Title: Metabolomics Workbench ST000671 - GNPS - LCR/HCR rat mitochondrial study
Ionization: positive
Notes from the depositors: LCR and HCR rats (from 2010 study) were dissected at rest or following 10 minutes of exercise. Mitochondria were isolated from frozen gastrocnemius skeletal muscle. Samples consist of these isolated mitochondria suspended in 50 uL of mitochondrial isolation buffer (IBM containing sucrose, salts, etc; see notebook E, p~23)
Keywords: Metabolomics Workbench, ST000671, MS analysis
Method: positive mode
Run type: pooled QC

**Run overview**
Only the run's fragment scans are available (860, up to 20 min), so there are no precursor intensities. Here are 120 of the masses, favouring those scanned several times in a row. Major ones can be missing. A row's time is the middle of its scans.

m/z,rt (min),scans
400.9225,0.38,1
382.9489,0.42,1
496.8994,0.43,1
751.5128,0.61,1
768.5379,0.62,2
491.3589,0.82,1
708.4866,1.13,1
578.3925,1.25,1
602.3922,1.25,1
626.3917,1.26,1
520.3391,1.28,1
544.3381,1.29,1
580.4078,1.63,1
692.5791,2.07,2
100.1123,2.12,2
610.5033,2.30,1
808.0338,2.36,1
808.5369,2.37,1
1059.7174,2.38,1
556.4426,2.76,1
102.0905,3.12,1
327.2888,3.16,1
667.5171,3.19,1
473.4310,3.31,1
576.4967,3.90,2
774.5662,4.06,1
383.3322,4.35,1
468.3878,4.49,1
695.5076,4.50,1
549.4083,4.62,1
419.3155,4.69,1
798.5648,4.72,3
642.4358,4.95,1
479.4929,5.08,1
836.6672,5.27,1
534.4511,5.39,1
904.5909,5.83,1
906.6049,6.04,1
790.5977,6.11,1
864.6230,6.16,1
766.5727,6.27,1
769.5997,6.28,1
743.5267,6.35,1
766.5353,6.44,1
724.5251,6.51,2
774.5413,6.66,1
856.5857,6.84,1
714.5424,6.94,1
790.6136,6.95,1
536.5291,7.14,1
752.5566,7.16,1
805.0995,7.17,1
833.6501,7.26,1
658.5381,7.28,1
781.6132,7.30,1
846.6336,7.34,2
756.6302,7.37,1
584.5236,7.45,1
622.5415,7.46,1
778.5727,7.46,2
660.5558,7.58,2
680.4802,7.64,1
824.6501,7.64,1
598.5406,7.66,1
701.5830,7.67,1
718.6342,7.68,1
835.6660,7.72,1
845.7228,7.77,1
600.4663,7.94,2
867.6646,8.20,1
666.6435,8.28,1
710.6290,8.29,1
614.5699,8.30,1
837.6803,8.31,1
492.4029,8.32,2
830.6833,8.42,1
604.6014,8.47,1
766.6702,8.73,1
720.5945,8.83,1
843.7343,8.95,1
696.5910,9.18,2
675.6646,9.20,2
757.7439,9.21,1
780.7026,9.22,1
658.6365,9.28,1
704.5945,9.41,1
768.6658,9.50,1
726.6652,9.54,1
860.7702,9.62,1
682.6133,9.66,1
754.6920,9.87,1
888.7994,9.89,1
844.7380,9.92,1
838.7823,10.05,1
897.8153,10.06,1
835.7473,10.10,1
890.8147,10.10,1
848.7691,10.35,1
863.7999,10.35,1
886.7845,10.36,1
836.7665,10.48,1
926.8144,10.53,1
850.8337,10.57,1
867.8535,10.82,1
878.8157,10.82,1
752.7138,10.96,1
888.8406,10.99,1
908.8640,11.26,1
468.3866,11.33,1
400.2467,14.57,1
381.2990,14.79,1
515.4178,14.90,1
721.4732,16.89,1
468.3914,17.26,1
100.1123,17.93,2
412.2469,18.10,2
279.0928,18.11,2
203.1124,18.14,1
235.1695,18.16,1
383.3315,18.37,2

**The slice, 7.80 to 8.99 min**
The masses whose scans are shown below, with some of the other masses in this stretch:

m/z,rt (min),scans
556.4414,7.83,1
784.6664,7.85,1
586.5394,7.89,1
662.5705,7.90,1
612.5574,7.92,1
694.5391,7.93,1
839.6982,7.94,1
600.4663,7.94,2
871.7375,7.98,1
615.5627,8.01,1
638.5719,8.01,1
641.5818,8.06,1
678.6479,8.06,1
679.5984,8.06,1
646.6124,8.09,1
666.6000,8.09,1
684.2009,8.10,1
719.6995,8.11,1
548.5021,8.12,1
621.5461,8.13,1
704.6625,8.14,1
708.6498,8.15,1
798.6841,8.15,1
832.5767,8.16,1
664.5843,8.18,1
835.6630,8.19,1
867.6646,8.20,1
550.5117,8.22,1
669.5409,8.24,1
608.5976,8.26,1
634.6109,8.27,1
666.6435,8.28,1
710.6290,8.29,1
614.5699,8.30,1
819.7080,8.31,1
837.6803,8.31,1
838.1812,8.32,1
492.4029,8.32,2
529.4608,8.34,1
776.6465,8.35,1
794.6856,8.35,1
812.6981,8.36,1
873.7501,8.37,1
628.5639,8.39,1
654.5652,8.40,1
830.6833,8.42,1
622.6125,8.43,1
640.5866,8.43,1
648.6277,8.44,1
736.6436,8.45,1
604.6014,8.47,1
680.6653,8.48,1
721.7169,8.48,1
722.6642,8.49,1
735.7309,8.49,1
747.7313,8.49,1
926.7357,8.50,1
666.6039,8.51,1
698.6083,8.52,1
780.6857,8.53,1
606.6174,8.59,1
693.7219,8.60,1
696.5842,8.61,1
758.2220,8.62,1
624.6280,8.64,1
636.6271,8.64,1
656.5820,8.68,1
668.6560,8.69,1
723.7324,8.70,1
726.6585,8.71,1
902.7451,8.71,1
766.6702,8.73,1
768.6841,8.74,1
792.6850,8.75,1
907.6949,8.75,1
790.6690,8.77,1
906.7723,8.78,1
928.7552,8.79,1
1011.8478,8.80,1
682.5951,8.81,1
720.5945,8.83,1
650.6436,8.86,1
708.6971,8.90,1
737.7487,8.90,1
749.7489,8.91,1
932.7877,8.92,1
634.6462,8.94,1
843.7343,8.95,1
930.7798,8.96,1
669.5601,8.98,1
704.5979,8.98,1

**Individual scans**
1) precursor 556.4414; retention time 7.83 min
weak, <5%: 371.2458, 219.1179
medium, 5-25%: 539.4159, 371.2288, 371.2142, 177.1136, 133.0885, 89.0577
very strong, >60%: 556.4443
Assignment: Composition C28H62NO9+; not identified further. Class: Organooxygen compounds.
Assigned peaks:
- 371.2288 = C16H35O9+
- 539.4159 = C28H59O9+ (loss of NH3)
- 556.4443 = precursor

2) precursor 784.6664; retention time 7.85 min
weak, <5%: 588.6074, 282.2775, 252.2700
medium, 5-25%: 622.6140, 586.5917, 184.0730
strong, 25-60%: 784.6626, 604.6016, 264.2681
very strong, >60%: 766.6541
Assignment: Ion C46H90NO8+, likely [M+H]+ of C46H89NO8; structure open. Class: Sphingolipids.
Assigned peaks:
- 264.2681 = C18H34N+
- 586.5917 = C40H76NO+
- 604.6016 = C40H78NO2+
- 622.6140 = C40H80NO3+
- 766.6541 = C46H88NO7+ (loss of H2O)
- 784.6626 = precursor

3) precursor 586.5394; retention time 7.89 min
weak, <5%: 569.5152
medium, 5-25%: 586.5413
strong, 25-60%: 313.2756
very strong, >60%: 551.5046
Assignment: Composition C35H72NO5+; not identified further. Class: Glycerolipids.
Assigned peaks:
- 313.2756 = C22H35N+•
- 551.5046 = C35H67O4+ (loss of H2O + NH3)
- 586.5413 = precursor

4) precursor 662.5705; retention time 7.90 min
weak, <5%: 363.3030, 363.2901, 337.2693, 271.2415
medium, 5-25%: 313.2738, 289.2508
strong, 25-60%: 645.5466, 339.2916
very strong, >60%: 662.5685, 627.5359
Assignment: Composition C41H76NO5+; not identified further. Class: Glycerolipids.
Assigned peaks:
- 289.2508 = C20H33O+
- 313.2738 = C19H37O3+
- 339.2916 = C24H37N+•
- 363.2901 = C23H39O3+
- 627.5359 = C41H71O4+ (loss of H2O + NH3)
- 645.5466 = C41H73O5+ (loss of NH3)
- 662.5685 = precursor

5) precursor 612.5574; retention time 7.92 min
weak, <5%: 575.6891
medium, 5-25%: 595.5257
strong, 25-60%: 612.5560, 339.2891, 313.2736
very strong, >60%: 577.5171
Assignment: [M+NH4]+ of DG 16:0_18:1, C37H70O5 (rule-based lipid annotation).
Assigned peaks:
- 313.2736 = C19H37O3+
- 339.2891 = C21H39O3+
- 577.5171 = C37H69O4+ (loss of H2O + NH3)
- 612.5560 = precursor

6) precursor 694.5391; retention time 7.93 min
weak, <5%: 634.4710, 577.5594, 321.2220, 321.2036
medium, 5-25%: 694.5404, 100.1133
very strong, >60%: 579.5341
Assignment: Composition C37H77NO8P+; not identified further. A better scan would help confirm this.

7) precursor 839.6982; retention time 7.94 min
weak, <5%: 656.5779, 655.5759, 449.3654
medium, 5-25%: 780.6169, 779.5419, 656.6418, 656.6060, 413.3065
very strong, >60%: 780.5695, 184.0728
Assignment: Level 3: SM 44:3;O2 | C49H95N2O6P | [M+H]+.
Assigned peaks:
- 184.0728 = C5H15NO4P+
- 655.5759 = C40H80O4P+

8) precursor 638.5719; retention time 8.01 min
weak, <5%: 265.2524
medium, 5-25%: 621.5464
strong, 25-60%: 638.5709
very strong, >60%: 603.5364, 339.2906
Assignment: The fragments point to diacylglycerol: DG 18:1_18:1, C39H72O5, [M+NH4]+.
Assigned peaks:
- 339.2906 = C21H39O3+
- 603.5364 = C39H71O4+ (loss of H2O + NH3)
- 621.5464 = C39H73O5+ (loss of NH3)
- 638.5709 = precursor

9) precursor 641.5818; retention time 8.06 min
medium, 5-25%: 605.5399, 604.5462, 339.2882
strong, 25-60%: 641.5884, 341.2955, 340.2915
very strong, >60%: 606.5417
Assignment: Ranked ion formulas (unconfirmed): C38H77N2O5+, score 0.16. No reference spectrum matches.

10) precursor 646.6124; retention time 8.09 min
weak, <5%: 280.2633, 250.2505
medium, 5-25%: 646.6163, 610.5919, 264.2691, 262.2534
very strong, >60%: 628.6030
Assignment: Ion C42H80NO3+, likely [M+H]+ of C42H79NO3; structure open. Class: Sphingolipids.
Assigned peaks:
- 262.2534 = C18H32N+
- 264.2691 = C18H34N+
- 280.2633 = C18H34NO+
- 610.5919 = C42H76NO+ (loss of 2 H2O)
- 628.6030 = C42H78NO2+ (loss of H2O)
- 646.6163 = precursor

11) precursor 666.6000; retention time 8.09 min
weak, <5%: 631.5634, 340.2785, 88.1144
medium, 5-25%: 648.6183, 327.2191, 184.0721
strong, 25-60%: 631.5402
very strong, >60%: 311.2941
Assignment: Tentative composition C41H80NO5+. A better scan would help confirm this.
Assigned peaks:
- 311.2941 = C20H39O2+

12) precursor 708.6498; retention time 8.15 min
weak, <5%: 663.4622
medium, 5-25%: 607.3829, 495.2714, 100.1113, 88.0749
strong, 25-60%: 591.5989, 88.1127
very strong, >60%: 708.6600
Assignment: Fragments with one fitting formula: 100.1113 C6H14N+, 88.1127 C5H14N+, 88.0749 C4H10NO+. No confident formula. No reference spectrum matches.

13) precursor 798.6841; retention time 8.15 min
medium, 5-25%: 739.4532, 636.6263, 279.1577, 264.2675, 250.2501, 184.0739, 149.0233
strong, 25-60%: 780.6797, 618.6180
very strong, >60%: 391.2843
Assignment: Ion C47H92NO8+, likely [M+H]+ of C47H91NO8; structure open.
Assigned peaks:
- 149.0233 = C8H5O3+
- 264.2675 = C18H34N+
- 279.1577 = C16H23O4+
- 391.2843 = C24H39O4+
- 618.6180 = C41H80NO2+
- 636.6263 = C41H82NO3+

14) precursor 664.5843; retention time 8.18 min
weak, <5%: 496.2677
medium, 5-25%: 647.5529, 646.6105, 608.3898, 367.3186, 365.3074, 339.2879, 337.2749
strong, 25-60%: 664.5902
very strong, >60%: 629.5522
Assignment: Ion C41H78NO5+, likely [M+NH4]+ of C41H74O5; structure open. Class: Glycerolipids.
Assigned peaks:
- 337.2749 = C21H37O3+
- 339.2879 = C21H39O3+
- 367.3186 = C23H43O3+
- 629.5522 = C41H73O4+ (loss of H2O + NH3)
- 664.5902 = precursor

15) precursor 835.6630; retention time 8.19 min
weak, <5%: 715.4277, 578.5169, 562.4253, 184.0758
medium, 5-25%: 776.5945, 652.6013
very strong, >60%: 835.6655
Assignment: [M+Na]+ of SM 42:2;O2, C47H93N2O6P.
Assigned peaks:
- 184.0758 = C12H10NO+
- 562.4253 = C30H61NO6P+
- 776.5945 = C44H84NNaO6P+ (loss of C3H9N)
- 835.6655 = precursor

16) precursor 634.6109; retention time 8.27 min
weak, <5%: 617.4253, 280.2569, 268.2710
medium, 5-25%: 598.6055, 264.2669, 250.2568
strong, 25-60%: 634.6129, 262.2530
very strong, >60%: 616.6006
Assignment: Ion C41H80NO3+, likely [M+H]+ of C41H79NO3; structure open.
Assigned peaks:
- 262.2530 = C18H32N+
- 264.2669 = C18H34N+
- 616.6006 = C41H78NO2+ (loss of H2O)
- 634.6129 = precursor

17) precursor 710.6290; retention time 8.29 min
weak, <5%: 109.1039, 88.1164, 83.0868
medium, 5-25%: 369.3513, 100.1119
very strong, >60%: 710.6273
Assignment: Fragments with one fitting formula: 100.1119 C6H14N+. Ranked ion formulas (unconfirmed): C43H84NO6+, score 0.45. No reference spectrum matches.

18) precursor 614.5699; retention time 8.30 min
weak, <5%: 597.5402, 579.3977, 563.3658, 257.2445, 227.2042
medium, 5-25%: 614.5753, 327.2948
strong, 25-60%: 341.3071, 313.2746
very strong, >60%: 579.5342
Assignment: Level 3: DG 16:0_18:0 | C37H72O5 | [M+NH4]+. The spectrum gives chain length, not branching or attachment site.
Assigned peaks:
- 313.2746 = C19H37O3+
- 579.5342 = C37H71O4+ (loss of H2O + NH3)
- 614.5753 = precursor

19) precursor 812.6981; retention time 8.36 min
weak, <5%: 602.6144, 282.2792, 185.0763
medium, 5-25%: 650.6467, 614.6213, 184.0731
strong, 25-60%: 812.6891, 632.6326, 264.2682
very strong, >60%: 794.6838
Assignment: Ion C48H94NO8+, likely [M+H]+ of C48H93NO8; structure open. Class: Sphingolipids.
Assigned peaks:
- 264.2682 = C18H34N+
- 614.6213 = C42H80NO+
- 632.6326 = C42H82NO2+
- 650.6467 = C42H84NO3+
- 794.6838 = C48H92NO7+ (loss of H2O)
- 812.6891 = precursor

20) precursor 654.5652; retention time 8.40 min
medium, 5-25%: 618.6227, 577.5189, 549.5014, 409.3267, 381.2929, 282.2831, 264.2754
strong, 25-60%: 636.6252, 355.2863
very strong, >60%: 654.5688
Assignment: Tentative composition C39H76NO6+. The call may need more than this one scan.

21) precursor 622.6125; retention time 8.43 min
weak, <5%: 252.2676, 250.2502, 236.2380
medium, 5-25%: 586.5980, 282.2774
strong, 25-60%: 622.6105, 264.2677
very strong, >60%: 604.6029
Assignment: The fragments point to ceramide: Cer 18:1;O2/22:0, C40H79NO3, [M+H]+. Double-bond positions are not determined.
Assigned peaks:
- 264.2677 = C18H34N+
- 282.2774 = C18H36NO+
- 604.6029 = C40H78NO2+ (loss of H2O)
- 622.6105 = precursor

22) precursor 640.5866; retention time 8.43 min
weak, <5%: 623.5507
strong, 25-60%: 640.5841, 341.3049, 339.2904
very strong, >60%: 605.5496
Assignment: Ion C39H78NO5+, likely [M+NH4]+ of C39H74O5; structure open. Class: Glycerolipids.
Assigned peaks:
- 339.2904 = C21H39O3+
- 341.3049 = C21H41O3+
- 605.5496 = C39H73O4+ (loss of H2O + NH3)
- 640.5841 = precursor

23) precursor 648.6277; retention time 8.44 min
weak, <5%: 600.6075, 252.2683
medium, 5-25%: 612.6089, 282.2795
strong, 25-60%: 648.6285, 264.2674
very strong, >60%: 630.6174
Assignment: The fragments point to ceramide: Cer 18:1;O2/24:1, C42H81NO3, [M+H]+. Double-bond positions are not determined.
Assigned peaks:
- 264.2674 = C18H34N+
- 282.2795 = C18H36NO+
- 612.6089 = C42H78NO+ (loss of 2 H2O)
- 630.6174 = C42H80NO2+ (loss of H2O)
- 648.6285 = precursor

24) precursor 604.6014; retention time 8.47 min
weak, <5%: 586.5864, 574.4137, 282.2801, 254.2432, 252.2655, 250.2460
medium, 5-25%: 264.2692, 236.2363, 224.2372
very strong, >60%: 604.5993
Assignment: Comes out with scan 21, and together they fit one molecule, C40H79NO3, as [M+H]+ there and [M+H-H2O]+ here. The ion is then C40H78NO2+.
Assigned peaks:
- 224.2372 = C15H30N+
- 236.2363 = C16H30N+
- 264.2692 = C18H34N+
- 282.2801 = C18H36NO+
- 604.5993 = precursor

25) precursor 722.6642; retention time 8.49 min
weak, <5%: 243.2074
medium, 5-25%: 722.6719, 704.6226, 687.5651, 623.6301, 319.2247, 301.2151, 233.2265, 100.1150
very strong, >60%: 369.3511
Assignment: Ranked ion formulas (unconfirmed): C45H88NO5+, score 0.74. Top candidate: [M+NH4]+ of C45H84O5. Under C45H88NO5+: fragments: 623.6301 C41H83O3+, 369.3511 C27H45+, 319.2247 C20H31O3+, 301.2151 C20H29O2+, 233.2265 C17H29+. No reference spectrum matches.

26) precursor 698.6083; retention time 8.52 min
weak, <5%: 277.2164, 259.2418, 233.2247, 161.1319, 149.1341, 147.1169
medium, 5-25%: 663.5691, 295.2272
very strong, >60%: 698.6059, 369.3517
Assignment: Ion C45H80NO4+, likely [M+NH4]+ of C45H76O4; structure open. Class: Steroids and steroid derivatives.
Assigned peaks:
- 295.2272 = C18H31O3+
- 369.3517 = C27H45+
- 663.5691 = C45H75O3+ (loss of H2O + NH3)
- 698.6059 = precursor

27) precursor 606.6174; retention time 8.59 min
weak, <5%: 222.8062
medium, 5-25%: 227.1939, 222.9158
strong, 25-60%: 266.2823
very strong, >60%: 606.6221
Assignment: Tentative composition C40H80NO2+.

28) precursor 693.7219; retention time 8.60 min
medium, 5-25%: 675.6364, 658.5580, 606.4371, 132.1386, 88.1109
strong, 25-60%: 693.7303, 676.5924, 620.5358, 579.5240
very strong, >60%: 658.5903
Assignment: Likely inorganic or metal-containing ion.

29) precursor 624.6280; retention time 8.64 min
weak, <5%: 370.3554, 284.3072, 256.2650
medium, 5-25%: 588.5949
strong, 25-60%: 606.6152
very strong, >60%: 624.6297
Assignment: Ion C40H82NO3+, likely [M+H]+ of C40H81NO3; structure open. Class: Sphingolipids.
Assigned peaks:
- 606.6152 = C40H80NO2+ (loss of H2O)
- 624.6297 = precursor

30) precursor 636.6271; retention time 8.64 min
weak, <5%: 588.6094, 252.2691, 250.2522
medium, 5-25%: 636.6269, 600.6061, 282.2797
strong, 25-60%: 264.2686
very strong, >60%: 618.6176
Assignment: Lipid: Cer 18:1;O2/23:0 (C41H81NO3, [M+H]+). Double-bond positions are not determined.
Assigned peaks:
- 264.2686 = C18H34N+
- 282.2797 = C18H36NO+
- 600.6061 = C41H78NO+ (loss of 2 H2O)
- 618.6176 = C41H80NO2+ (loss of H2O)
- 636.6269 = precursor

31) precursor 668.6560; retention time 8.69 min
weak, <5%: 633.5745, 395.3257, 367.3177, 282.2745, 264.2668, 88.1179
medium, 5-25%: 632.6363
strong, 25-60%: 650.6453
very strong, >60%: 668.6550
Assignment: A weak lead: Cer 42:0;O3, C42H85NO4, [M+H]+. A better scan would help confirm this.
Assigned peaks:
- 632.6363 = C42H82NO2+ (loss of 2 H2O)
- 650.6453 = C42H84NO3+ (loss of H2O)
- 668.6550 = precursor

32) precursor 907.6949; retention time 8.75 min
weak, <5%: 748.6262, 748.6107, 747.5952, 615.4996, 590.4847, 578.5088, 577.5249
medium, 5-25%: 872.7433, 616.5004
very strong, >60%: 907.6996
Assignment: Composition C55H96NaO8+; not identified further. Class: Glycerolipids. Another ion of the same compound would help confirm this.
Assigned peaks:
- 578.5088 = C40H66O2+•
- 615.4996 = C39H67O5+
- 907.6996 = precursor

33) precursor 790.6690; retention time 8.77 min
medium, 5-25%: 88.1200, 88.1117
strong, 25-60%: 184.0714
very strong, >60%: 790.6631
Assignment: Tentative composition C45H93NO7P+.

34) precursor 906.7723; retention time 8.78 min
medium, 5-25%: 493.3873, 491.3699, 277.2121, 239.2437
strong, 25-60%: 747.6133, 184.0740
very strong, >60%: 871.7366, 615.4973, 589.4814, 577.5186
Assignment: Losses from the precursor: H2O + NH3 to 871.7366. No confident formula. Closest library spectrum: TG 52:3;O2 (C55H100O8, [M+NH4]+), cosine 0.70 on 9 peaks; too weak to name it. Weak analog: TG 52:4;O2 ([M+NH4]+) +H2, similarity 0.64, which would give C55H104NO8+.

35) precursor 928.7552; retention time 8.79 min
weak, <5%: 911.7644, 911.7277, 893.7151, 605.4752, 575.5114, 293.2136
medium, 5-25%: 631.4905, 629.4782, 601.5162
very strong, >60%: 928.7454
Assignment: Losses from the precursor: NH3 to 911.7277. No confident formula. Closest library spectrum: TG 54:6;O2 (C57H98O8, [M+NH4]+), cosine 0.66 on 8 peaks; too weak to name it.

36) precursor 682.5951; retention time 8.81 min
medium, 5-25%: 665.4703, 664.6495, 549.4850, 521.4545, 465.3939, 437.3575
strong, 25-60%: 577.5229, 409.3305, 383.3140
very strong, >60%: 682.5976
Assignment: Composition C41H80NO6+; not identified further. Class: Glycerolipids.
Assigned peaks:
- 383.3140 = C23H43O4+
- 409.3305 = C25H45O4+
- 465.3939 = C29H53O4+
- 521.4545 = C33H61O4+
- 549.4850 = C35H65O4+
- 577.5229 = C40H67NO+•
- 682.5976 = precursor

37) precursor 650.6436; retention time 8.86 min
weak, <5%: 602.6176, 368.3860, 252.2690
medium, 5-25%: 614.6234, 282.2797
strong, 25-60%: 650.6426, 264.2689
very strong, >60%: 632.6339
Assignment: ceramide; Cer 18:1;O2/24:0; C42H83NO3; [M+H]+. Double-bond positions are not determined.
Assigned peaks:
- 252.2690 = C17H34N+
- 264.2689 = C18H34N+
- 282.2797 = C18H36NO+
- 614.6234 = C42H80NO+ (loss of 2 H2O)
- 632.6339 = C42H82NO2+ (loss of H2O)
- 650.6426 = precursor

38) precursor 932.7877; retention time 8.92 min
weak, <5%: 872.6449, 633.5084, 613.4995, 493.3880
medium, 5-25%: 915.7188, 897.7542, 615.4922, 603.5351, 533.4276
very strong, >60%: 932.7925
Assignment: Losses from the precursor: H2O + NH3 to 897.7542. No confident formula. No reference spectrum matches.

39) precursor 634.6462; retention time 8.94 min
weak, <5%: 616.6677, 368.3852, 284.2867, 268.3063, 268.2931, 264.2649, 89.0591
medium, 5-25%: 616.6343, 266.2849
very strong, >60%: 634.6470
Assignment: Losses from the precursor: H2O to 616.6343. Fragments with one fitting formula: 89.0591 C4H9O2+. No confident formula. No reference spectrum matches.

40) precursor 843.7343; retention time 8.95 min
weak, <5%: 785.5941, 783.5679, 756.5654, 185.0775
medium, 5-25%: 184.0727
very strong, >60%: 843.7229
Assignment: Fragments are those of a sphingomyelin. Mass fits SM 44:1;O2, C49H99N2O6P, as [M+H]+.
Assigned peaks:
- 184.0727 = C5H15NO4P+
- 843.7229 = precursor

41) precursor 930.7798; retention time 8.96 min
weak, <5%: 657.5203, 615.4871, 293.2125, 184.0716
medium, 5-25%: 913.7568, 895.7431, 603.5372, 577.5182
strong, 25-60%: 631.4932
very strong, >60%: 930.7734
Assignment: Tentative composition C57H104NO8+.
Assigned peaks:
- 293.2125 = C18H29O3+
- 577.5182 = C37H69O4+
- 603.5372 = C39H71O4+
- 631.4932 = C39H67O6+
- 895.7431 = C57H99O7+ (loss of H2O + NH3)
- 930.7734 = precursor

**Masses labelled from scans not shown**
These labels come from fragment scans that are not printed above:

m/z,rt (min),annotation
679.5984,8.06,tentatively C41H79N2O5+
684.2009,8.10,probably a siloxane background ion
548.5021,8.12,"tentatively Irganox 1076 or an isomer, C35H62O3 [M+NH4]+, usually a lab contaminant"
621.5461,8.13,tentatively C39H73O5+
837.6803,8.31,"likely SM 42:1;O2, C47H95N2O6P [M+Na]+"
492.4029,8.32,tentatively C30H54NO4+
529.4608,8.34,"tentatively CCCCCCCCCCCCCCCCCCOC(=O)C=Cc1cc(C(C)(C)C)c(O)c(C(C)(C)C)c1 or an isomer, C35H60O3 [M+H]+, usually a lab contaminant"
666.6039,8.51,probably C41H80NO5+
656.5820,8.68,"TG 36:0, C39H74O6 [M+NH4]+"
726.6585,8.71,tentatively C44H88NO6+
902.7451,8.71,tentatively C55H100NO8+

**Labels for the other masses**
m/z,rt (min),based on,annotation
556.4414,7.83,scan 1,C28H62NO9+
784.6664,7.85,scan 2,probably C46H89NO8 [M+H]+
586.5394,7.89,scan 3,C35H72NO5+
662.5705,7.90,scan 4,C41H76NO5+
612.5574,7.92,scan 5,"DG 16:0_18:1, C37H70O5 [M+NH4]+"
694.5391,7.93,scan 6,probably C37H77NO8P+
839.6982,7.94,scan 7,"SM 44:3;O2, C49H95N2O6P [M+H]+"
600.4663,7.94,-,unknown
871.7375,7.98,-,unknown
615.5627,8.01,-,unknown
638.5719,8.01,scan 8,"DG 18:1_18:1, C39H72O5 [M+NH4]+"
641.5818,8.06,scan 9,unknown
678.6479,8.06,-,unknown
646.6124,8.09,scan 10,probably C42H79NO3 [M+H]+
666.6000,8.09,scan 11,tentatively C41H80NO5+
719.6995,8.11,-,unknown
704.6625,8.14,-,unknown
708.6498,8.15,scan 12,unknown
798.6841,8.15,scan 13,probably C47H91NO8 [M+H]+
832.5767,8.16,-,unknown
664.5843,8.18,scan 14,probably C41H74O5 [M+NH4]+
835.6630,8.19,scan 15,"SM 42:2;O2, C47H93N2O6P [M+Na]+"
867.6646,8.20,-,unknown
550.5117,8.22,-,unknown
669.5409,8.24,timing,probably [M+Na]+ of the molecule that gives 664.5843 (C41H74O5)
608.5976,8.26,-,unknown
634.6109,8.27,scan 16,probably C41H79NO3 [M+H]+
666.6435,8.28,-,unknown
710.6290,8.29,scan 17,unknown
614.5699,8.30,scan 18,"DG 16:0_18:0, C37H72O5 [M+NH4]+"
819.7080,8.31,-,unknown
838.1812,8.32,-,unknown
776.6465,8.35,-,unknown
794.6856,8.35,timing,probably [M+H-H2O]+ of the molecule that gives 812.6981 (C48H93NO8)
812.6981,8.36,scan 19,probably C48H93NO8 [M+H]+
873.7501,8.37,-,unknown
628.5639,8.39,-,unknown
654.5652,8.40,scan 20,tentatively C39H76NO6+
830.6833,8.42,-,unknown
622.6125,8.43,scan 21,"Cer 18:1;O2/22:0, C40H79NO3 [M+H]+"
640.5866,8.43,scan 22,probably C39H74O5 [M+NH4]+
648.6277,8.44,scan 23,"Cer 18:1;O2/24:1, C42H81NO3 [M+H]+"
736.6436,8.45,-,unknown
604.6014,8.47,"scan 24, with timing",probably [M+H-H2O]+ of the molecule that gives 622.6125 (Cer 18:1;O2/22:0)
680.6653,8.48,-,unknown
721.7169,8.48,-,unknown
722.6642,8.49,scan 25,unknown
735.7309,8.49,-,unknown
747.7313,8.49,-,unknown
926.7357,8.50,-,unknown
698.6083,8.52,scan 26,probably C45H76O4 [M+NH4]+
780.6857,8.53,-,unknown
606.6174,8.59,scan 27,tentatively C40H80NO2+
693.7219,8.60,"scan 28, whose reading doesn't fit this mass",unknown
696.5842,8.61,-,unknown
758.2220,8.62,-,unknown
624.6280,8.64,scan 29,probably C40H81NO3 [M+H]+
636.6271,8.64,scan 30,"Cer 18:1;O2/23:0, C41H81NO3 [M+H]+"
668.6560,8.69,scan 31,"tentatively Cer 42:0;O3, C42H85NO4 [M+H]+"
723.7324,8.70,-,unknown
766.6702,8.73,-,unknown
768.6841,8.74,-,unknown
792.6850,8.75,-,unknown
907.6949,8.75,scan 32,probably C55H96NaO8+
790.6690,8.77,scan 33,tentatively C45H93NO7P+
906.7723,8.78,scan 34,unknown
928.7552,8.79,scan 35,unknown
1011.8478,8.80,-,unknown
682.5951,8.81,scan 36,C41H80NO6+
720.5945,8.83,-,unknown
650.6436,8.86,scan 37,"Cer 18:1;O2/24:0, C42H83NO3 [M+H]+"
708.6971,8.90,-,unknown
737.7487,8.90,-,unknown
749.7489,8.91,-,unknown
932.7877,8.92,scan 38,unknown
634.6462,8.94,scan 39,unknown
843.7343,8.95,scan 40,"SM 44:1;O2, C49H99N2O6P [M+H]+"
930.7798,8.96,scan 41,tentatively C57H104NO8+
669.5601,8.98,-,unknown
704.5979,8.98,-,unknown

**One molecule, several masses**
- At 8.18 min, 2 masses probably come from one molecule, C41H74O5: 664.5843 [M+NH4]+ and 669.5409 [M+Na]+.
- At 8.36 min, 2 masses probably come from one molecule, C48H93NO8: 812.6981 [M+H]+ and 794.6856 [M+H-H2O]+.
- At 8.43 min, 2 masses probably come from one molecule, Cer 18:1;O2/22:0 (C40H79NO3): 622.6125 [M+H]+ and 604.6014 [M+H-H2O]+.